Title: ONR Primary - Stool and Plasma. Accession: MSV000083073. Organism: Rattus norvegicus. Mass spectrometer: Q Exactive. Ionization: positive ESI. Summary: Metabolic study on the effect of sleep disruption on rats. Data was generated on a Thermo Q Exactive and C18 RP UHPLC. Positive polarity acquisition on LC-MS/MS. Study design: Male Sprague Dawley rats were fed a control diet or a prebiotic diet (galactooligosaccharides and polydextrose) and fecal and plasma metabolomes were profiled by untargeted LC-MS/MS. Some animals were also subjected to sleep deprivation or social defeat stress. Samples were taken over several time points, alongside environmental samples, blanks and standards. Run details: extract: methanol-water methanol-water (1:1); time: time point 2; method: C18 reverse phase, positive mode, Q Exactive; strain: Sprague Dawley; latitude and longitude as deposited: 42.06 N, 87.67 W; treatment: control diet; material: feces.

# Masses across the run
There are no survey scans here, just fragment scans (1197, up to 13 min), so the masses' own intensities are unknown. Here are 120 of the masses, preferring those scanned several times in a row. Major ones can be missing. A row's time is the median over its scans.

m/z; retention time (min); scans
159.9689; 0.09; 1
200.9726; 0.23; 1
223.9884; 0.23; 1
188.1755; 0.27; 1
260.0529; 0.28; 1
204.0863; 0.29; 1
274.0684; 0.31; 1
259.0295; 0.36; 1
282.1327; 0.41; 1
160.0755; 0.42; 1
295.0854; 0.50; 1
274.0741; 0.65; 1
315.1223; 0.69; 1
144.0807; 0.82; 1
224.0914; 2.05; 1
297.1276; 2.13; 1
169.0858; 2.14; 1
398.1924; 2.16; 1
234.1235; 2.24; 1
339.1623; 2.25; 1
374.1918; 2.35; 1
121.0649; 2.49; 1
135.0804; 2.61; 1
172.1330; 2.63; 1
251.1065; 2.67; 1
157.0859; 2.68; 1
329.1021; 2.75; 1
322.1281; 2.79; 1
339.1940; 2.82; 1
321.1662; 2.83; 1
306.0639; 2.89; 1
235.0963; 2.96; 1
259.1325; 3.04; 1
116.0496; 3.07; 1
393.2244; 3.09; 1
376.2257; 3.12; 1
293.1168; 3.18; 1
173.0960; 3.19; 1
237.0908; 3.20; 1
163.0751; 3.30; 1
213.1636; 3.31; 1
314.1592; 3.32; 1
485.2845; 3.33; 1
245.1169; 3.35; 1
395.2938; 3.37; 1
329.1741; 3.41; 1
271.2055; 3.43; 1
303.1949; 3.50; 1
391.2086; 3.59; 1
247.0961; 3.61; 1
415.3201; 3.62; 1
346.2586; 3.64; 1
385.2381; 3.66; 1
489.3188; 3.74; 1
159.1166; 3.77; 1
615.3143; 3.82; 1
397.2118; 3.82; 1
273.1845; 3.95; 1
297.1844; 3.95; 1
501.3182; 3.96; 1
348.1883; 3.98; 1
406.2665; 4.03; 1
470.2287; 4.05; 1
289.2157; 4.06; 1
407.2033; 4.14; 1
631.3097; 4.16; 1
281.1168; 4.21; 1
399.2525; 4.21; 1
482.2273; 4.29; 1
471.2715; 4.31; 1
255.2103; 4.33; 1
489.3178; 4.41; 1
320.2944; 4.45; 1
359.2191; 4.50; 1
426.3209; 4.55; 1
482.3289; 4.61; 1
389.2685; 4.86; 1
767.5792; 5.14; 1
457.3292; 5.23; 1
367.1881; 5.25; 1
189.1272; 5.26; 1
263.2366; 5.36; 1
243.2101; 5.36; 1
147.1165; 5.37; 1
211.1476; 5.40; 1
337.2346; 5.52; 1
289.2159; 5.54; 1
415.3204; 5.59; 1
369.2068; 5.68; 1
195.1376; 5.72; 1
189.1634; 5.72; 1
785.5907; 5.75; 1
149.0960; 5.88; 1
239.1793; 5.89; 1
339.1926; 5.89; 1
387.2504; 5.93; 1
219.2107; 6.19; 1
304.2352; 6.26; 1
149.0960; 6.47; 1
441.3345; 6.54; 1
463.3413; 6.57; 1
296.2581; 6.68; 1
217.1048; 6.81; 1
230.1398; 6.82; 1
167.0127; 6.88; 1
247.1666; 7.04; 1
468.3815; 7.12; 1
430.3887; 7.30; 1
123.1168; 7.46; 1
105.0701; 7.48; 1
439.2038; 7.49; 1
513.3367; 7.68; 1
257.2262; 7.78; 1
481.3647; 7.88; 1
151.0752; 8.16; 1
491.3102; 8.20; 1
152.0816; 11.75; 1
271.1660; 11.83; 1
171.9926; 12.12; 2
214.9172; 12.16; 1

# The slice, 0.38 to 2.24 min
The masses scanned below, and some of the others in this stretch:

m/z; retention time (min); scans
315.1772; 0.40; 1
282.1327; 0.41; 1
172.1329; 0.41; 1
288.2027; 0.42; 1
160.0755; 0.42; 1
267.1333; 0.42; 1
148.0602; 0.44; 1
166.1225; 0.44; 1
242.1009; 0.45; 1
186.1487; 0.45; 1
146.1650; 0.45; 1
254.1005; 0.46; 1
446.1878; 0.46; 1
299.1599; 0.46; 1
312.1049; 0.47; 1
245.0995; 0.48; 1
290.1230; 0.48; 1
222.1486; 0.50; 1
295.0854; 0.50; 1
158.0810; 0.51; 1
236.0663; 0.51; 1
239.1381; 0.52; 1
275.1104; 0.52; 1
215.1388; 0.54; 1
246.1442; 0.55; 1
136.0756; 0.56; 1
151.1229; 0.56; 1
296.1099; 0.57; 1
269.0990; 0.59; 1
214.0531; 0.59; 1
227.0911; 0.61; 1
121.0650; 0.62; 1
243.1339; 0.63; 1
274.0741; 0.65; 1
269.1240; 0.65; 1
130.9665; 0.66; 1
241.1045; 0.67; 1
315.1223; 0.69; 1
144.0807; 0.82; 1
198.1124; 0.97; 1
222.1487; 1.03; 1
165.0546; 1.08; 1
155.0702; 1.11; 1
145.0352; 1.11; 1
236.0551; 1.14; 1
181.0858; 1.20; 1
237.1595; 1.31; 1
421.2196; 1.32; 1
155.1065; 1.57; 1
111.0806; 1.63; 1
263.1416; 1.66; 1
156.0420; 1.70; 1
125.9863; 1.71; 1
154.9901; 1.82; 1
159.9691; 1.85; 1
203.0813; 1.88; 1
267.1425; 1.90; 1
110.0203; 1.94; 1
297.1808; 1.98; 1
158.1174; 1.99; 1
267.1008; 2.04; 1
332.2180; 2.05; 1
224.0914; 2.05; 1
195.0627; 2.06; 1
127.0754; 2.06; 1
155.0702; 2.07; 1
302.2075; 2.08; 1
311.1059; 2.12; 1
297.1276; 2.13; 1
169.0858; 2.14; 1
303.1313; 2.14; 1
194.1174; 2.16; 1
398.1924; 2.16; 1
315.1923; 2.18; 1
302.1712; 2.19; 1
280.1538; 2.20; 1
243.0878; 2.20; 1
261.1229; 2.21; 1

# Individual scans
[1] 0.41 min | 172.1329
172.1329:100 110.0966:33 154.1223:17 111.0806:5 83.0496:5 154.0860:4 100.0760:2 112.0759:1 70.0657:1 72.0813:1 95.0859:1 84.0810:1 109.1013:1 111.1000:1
Ion formula C9H18NO2+; adduct and structure open. Estimated probability 1.00.
Peak assignments:
  172.1329 C9H18NO2+ precursor
  154.1223 C9H16NO+ loss of H2O
  112.0759 C6H10NO+ loss of C3H8O
  111.0806 C7H11O+ loss of C2H7NO
  110.0966 C7H12N+ loss of C2H6O2
  100.0760 C5H10NO+ loss of C4H8O
  83.0496 C5H7O+ loss of C4H11NO
  70.0657 C4H8N+

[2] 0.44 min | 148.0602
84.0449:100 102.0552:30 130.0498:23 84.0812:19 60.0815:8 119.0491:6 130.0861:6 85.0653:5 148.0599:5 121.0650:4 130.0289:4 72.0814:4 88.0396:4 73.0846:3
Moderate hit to glutamic acid, NC(CCC(=O)O)C(=O)O; C5H9NO4 as [M+H]+. The formula is firmer than the structure.
Peak assignments:
  148.0599 C5H10NO4+ precursor
  130.0498 C5H8NO3+ loss of H2O
  102.0552 C4H8NO2+ loss of CH2O2
  84.0449 C4H6NO+ loss of CH2O2 + H2O

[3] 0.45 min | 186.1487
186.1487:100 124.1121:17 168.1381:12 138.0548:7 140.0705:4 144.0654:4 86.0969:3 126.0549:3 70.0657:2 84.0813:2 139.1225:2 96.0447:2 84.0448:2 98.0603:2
C10H20NO2+; most likely C10H19NO2 as [M+H]+. No structure assigned. Estimated probability 0.95.
Peak assignments:
  186.1487 C10H20NO2+ precursor
  168.1381 C10H18NO+ loss of H2O
  124.1121 C8H14N+ loss of C2H6O2
  98.0603 C5H8NO+ loss of C5H12O
  96.0447 C5H6NO+
  86.0969 C5H12N+
  84.0813 C5H10N+
  84.0448 C4H6NO+
  70.0657 C4H8N+

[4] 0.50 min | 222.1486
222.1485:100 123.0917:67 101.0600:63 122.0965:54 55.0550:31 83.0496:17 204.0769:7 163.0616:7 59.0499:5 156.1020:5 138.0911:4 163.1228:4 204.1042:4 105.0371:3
Ion formula C13H20NO2+; adduct and structure open. Estimated probability 0.92.
Peak assignments:
  222.1485 C13H20NO2+ precursor
  156.1020 C8H14NO2+ loss of C5H6
  138.0911 C8H12NO+ loss of C5H8O
  122.0965 C8H12N+
  101.0600 C5H9O2+
  83.0496 C5H7O+
  59.0499 C3H7O+
  55.0550 C4H7+

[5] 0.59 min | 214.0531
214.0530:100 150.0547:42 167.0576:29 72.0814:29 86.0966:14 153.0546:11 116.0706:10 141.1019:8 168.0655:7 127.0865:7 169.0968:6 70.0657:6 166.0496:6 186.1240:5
C9H12NO3S+ fits the precursor's mass; [M+H]+ of C9H11NO3S. Structure not assigned.
Peak assignments:
  214.0530 C9H12NO3S+ precursor
  168.0655 C8H10NO3+ loss of CH2S
  167.0576 C8H9NO3+•
  166.0496 C8H8NO3+ loss of CH4S
  153.0546 C8H9O3+ loss of CH3NS
  150.0547 C8H8NO2+ loss of CH4OS
  116.0706 C5H10NO2+ loss of C4H2OS
  70.0657 C4H8N+

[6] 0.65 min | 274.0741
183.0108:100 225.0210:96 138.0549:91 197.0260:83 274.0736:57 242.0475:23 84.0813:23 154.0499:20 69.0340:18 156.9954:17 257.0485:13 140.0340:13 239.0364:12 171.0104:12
Precursor loses NH3 to 257.0485, CH4O to 242.0475, C3H9NO2 to 183.0108. Small ions: 154.0499 C7H8NO3+, 140.0340 C6H6NO3+, 138.0549 C7H8NO2+, 84.0813 C5H10N+, 69.0340 C4H5O+. Formula: undetermined. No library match.

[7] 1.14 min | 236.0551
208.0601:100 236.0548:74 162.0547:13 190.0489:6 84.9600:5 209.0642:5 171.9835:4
C11H10NO5+; most likely C11H9NO5 as [M+H]+. No structure assigned. Estimated probability 1.00.
Peak assignments:
  236.0548 C11H10NO5+ precursor
  208.0601 C10H10NO4+ loss of CO
  162.0547 C9H8NO2+ loss of C2H2O3

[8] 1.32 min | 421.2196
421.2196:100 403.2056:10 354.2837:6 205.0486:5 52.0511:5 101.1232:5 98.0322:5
Ion formula probably C21H34NaO7+. A better scan would help confirm this.

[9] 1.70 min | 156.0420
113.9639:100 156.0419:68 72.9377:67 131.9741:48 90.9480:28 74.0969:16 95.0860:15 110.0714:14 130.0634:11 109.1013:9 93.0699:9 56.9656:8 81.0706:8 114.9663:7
Formula: undetermined. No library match.

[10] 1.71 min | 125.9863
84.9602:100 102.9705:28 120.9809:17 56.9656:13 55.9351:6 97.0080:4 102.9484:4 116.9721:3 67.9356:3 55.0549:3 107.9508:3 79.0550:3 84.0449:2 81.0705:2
Likely calcium adduct ion: CaC3H4NO2+. Estimated probability 0.65.

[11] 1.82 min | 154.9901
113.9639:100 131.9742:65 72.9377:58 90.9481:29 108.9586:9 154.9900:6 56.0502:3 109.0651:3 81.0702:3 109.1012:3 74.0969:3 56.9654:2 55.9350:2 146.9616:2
Likely inorganic or metal-containing ion. Estimated probability 0.80.

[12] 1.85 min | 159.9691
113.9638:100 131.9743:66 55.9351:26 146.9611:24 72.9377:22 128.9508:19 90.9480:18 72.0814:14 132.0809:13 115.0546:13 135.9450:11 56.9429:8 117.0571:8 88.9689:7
Likely inorganic or metal-containing ion. Estimated probability 0.80.

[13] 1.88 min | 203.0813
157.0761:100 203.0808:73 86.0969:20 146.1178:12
C11H11N2O2+; most likely C11H10N2O2 as [M+H]+. No structure assigned. Estimated probability 0.80.
Peak assignments:
  203.0808 C11H11N2O2+ precursor
  157.0761 C10H9N2+ loss of CH2O2

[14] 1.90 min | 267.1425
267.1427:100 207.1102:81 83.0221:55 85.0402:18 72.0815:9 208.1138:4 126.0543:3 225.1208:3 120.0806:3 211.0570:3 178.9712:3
Small ions: 85.0402 C3H5N2O+. Ranked ion formulas (unconfirmed): C10H20N4NaO3+ 0.09. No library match.

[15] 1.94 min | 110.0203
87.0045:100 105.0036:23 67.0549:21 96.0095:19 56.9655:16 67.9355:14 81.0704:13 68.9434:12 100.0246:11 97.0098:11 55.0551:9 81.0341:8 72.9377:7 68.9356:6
Likely inorganic or metal-containing ion. A better scan would help confirm this. Estimated probability 0.90.

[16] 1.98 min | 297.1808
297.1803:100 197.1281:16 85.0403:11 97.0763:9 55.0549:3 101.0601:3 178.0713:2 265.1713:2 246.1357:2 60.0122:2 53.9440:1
Ion formula probably C15H25N2O4+. A better scan would help confirm this. Estimated probability 0.79.
Peak assignments:
  297.1803 C15H25N2O4+ precursor
  246.1357 C14H18N2O2+•
  197.1281 C10H17N2O2+
  101.0601 C5H9O2+
  97.0763 C5H9N2+
  85.0403 C3H5N2O+
  55.0549 C4H7+

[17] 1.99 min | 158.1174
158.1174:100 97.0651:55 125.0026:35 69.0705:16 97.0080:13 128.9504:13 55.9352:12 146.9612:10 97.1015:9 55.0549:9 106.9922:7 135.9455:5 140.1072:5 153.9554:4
Ion formula C8H16NO2+; adduct and structure open. A better scan would help confirm this.

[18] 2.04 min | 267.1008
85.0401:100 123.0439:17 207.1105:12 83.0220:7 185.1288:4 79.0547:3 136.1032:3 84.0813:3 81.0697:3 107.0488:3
Ranked ion formulas (unconfirmed): C9H19N2O5S+ 0.80. The first would be C9H18N2O5S as [M+H]+. Assuming C9H19N2O5S+: peaks explained: 123.0439 C7H7O2+, 85.0401 C3H5N2O+. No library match.

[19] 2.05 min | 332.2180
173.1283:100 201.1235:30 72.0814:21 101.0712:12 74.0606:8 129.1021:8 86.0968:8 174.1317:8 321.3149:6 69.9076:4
C15H30N3O5+; most likely C15H29N3O5 as [M+H]+. No structure assigned. Estimated probability 0.99.
Structure candidates for C15H29N3O5 [M+H]+, most likely first:
  Thr-Val-Leu, CC(C)CC(NC(=O)C(NC(=O)C(N)C(C)O)C(C)C)C(=O)O, p=21%
  Thr-Val-Ile, CCC(C)C(NC(=O)C(NC(=O)C(N)C(C)O)C(C)C)C(=O)O, p=9%
  something else, p=70%
Peak assignments:
  201.1235 C9H17N2O3+
  173.1283 C8H17N2O2+
  129.1021 C6H13N2O+
  101.0712 C4H9N2O+
  86.0968 C5H12N+
  74.0606 C3H8NO+
  72.0814 C4H10N+

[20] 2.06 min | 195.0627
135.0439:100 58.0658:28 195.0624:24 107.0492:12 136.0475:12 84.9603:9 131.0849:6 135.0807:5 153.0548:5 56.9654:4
Ion formula C8H12NaO4+; adduct and structure open. Another ion of the same compound would help confirm this. Estimated probability 0.93.
Peak assignments:
  195.0624 C8H12NaO4+ precursor
  153.0548 C8H9O3+
  135.0439 C8H7O2+
  107.0492 C7H7O+

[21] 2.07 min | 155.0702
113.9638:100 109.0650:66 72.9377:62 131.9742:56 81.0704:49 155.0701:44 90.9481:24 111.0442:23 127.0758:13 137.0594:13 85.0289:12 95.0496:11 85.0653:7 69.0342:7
Ion formula C8H11O3+; adduct and structure open. Some main peaks are unassigned, so the spectrum may be mixed.

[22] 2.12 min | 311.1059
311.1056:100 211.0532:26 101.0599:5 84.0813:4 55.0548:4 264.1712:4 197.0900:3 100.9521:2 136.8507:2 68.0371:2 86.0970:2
Ranked ion formulas (unconfirmed): C14H19N2O4S+ 0.59. The first would be C14H18N2O4S as [M+H]+. Assuming C14H19N2O4S+: peaks explained: 211.0532 C9H11N2O2S+, 101.0599 C5H9O2+, 86.0970 C5H12N+, 84.0813 C5H10N+, 55.0548 C4H7+. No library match.

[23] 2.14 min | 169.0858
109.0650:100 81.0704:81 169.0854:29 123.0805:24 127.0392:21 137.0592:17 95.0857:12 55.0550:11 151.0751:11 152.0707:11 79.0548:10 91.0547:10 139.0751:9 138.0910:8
C9H13O3+; most likely C9H12O3 as [M+H]+. No structure assigned. Estimated probability 0.82.
Peak assignments:
  169.0854 C9H13O3+ precursor
  151.0751 C9H11O2+ loss of H2O
  139.0751 C8H11O2+ loss of CH2O
  137.0592 C8H9O2+ loss of CH4O
  127.0392 C6H7O3+ loss of C3H6
  123.0805 C8H11O+ loss of CH2O2
  109.0650 C7H9O+ loss of C2H4O2
  95.0857 C7H11+ loss of C2H2O3
  91.0547 C7H7+ loss of C2H6O3
  81.0704 C6H9+ loss of C3H4O3
  79.0548 C6H7+ loss of C3H6O3
  55.0550 C4H7+

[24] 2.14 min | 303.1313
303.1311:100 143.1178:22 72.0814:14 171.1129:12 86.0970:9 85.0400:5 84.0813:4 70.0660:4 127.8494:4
Small ions: 171.1129 C8H15N2O2+, 143.1178 C7H15N2O+, 86.0970 C5H12N+, 85.0400 C3H5N2O+, 84.0813 C5H10N+, 72.0814 C4H10N+. Ranked ion formulas (unconfirmed): C14H20N2NaO4+ 0.09. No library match.

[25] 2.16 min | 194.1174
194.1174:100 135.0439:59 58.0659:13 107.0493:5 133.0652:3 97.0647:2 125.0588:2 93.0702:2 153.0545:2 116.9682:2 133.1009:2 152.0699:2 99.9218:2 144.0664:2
[M]+ of C11H16NO2; best candidate, uncertain: (4-carboxyphenyl)methyl-trimethylazanium, C[N+](C)(C)Cc1ccc(C(=O)O)cc1. Estimated probability 0.56.
Structure candidates for C11H16NO2 [M]+, most likely first:
  (4-carboxyphenyl)methyl-trimethylazanium, C[N+](C)(C)Cc1ccc(C(=O)O)cc1, p=56%
  (3-carboxyphenyl)methyl-trimethylazanium, C[N+](C)(C)Cc1cccc(C(=O)O)c1, p=6%
  something else, p=38%
Peak assignments:
  194.1174 C11H16NO2+ precursor
  135.0439 C8H7O2+ loss of C3H9N
  133.0652 C9H9O+ loss of C2H7NO
  107.0493 C7H7O+ loss of C4H9NO
  97.0647 C6H9O+ loss of C5H7NO
  93.0702 C7H9+
  58.0659 C3H8N+

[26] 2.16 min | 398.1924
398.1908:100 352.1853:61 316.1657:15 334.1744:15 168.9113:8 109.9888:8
Ion formula probably C18H28N3O7+. A better scan would help confirm this.

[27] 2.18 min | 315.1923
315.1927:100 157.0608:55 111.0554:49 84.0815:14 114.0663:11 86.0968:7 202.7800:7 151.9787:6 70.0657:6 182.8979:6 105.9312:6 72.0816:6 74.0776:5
Small ions: 157.0608 C6H9N2O3+, 114.0663 C4H8N3O+, 111.0554 C5H7N2O+, 86.0968 C5H12N+, 84.0815 C5H10N+, 70.0657 C4H8N+. Formula: undetermined. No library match.

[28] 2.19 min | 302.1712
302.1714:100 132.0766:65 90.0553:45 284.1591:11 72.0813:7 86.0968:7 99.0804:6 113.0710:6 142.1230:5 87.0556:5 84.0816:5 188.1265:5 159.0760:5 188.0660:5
Ranked ion formulas (unconfirmed): C13H24N3O5+ 0.77. The first would be C13H23N3O5 as [M+H]+. Assuming C13H24N3O5+: fragment formulas: 188.0660 C6H10N3O4+, 159.0760 C6H11N2O3+, 142.1230 C8H16NO+, 132.0766 C4H10N3O2+, 113.0710 C5H9N2O+, 99.0804 C6H11O+, 90.0553 C3H8NO2+, 87.0556 C3H7N2O+, 86.0968 C5H12N+, 84.0816 C5H10N+, 72.0813 C4H10N+. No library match.

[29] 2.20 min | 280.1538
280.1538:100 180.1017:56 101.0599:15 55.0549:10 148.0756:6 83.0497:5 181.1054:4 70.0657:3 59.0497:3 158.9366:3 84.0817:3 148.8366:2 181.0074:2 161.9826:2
Ion formula probably C15H22NO4+. Estimated probability 0.74.
Peak assignments:
  280.1538 C15H22NO4+ precursor
  180.1017 C10H14NO2+
  148.0756 C9H10NO+
  101.0599 C5H9O2+
  84.0817 C5H10N+
  83.0497 C5H7O+
  70.0657 C4H8N+
  59.0497 C3H7O+
  55.0549 C4H7+

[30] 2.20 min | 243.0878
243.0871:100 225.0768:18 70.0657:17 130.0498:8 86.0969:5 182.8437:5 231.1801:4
Precursor loses H2O to 225.0768. Small ions: 70.0657 C4H8N+. Formula: undetermined. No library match.

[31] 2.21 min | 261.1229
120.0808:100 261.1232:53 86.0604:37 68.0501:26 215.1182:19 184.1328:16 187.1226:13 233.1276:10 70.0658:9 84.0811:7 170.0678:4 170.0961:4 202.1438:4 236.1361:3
Likely cyclo(-L-Phe-D-6-Hyp), O=C1C(Cc2ccccc2)N=C(O)C2(O)CCCN12 or a close isomer (C14H16N2O3, [M+H]+). Estimated probability 0.72. Likely class: Carboxylic acids and derivatives.
Peak assignments:
  261.1232 C14H17N2O3+ precursor
  215.1182 C13H15N2O+ loss of CH2O2
  187.1226 C12H15N2+ loss of C2H2O3
  170.0961 C12H12N+ loss of C2H5NO3
  120.0808 C8H10N+
  86.0604 C4H8NO+
  84.0811 C5H10N+
  70.0658 C4H8N+
  68.0501 C4H6N+

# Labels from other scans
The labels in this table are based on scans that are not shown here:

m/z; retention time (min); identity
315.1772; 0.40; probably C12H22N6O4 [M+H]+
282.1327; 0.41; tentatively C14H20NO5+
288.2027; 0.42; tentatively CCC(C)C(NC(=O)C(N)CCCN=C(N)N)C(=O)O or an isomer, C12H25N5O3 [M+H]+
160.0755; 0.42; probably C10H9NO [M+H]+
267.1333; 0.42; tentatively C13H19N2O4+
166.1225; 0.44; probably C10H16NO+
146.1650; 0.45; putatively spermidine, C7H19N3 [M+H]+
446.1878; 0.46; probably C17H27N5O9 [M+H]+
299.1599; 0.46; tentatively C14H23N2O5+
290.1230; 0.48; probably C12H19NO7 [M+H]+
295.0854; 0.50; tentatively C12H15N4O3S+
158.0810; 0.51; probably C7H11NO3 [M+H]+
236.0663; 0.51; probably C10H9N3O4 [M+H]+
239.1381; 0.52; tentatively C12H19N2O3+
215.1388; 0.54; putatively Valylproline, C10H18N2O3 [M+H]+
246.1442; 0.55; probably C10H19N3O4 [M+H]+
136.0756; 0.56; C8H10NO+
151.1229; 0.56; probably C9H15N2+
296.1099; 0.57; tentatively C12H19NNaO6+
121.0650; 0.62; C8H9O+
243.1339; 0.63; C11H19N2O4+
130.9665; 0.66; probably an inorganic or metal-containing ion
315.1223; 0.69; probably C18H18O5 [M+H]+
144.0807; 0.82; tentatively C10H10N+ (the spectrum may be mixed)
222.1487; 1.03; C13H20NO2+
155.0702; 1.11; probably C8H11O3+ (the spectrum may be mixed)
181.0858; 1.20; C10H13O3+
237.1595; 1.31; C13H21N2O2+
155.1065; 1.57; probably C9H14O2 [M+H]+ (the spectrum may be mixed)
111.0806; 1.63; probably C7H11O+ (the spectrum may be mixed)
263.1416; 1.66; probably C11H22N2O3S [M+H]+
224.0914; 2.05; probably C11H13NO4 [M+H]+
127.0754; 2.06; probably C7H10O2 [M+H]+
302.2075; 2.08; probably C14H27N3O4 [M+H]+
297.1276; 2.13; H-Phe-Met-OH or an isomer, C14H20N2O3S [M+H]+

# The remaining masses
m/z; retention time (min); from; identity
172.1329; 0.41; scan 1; C9H18NO2+
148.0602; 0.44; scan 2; tentatively glutamic acid or an isomer, C5H9NO4 [M+H]+
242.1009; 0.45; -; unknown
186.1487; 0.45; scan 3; probably C10H19NO2 [M+H]+
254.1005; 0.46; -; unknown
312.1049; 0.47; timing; probably [M+Na]+ of the molecule that gives 290.1230 (C12H19NO7)
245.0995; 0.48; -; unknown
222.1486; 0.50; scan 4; C13H20NO2+
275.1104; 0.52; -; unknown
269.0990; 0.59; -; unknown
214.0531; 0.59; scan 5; probably C9H11NO3S [M+H]+
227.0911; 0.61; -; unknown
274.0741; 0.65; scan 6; unknown
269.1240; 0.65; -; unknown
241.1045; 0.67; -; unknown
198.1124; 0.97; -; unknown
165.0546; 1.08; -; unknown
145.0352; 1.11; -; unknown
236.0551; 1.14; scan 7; probably C11H9NO5 [M+H]+
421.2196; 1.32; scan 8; tentatively C21H34NaO7+
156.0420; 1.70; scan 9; unknown
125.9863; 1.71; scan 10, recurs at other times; probably a calcium adduct ion (perhaps background, or a peak's tail)
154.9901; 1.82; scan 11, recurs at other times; probably an inorganic or metal-containing ion (perhaps background, or a peak's tail)
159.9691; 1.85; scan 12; probably an inorganic or metal-containing ion
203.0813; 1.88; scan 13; probably C11H10N2O2 [M+H]+
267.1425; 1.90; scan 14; unknown
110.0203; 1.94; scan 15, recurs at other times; probably an inorganic or metal-containing ion (perhaps background, or a peak's tail)
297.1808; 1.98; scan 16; tentatively C15H25N2O4+
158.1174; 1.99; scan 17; probably C8H16NO2+
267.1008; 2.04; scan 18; unknown
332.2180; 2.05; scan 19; probably C15H29N3O5 [M+H]+
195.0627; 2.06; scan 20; probably C8H12NaO4+
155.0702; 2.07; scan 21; probably C8H11O3+ (the spectrum may be mixed)
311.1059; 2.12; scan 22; unknown
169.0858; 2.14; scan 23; probably C9H12O3 [M+H]+
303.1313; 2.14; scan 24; unknown
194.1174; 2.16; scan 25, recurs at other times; tentatively (4-carboxyphenyl)methyl-trimethylazanium, C11H16NO2 [M]+, usually a lab contaminant (perhaps background, or a peak's tail)
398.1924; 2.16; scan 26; tentatively C18H28N3O7+
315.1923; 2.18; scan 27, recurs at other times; unknown (perhaps background, or a peak's tail)
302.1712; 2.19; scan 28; unknown
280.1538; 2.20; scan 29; tentatively C15H22NO4+
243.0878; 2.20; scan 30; unknown
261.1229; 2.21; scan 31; likely cyclo(-L-Phe-D-6-Hyp) or an isomer, C14H16N2O3 [M+H]+

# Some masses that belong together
- At 0.48 min, 2 masses probably come from one molecule, C12H19NO7: 290.1230 [M+H]+ and 312.1049 [M+Na]+.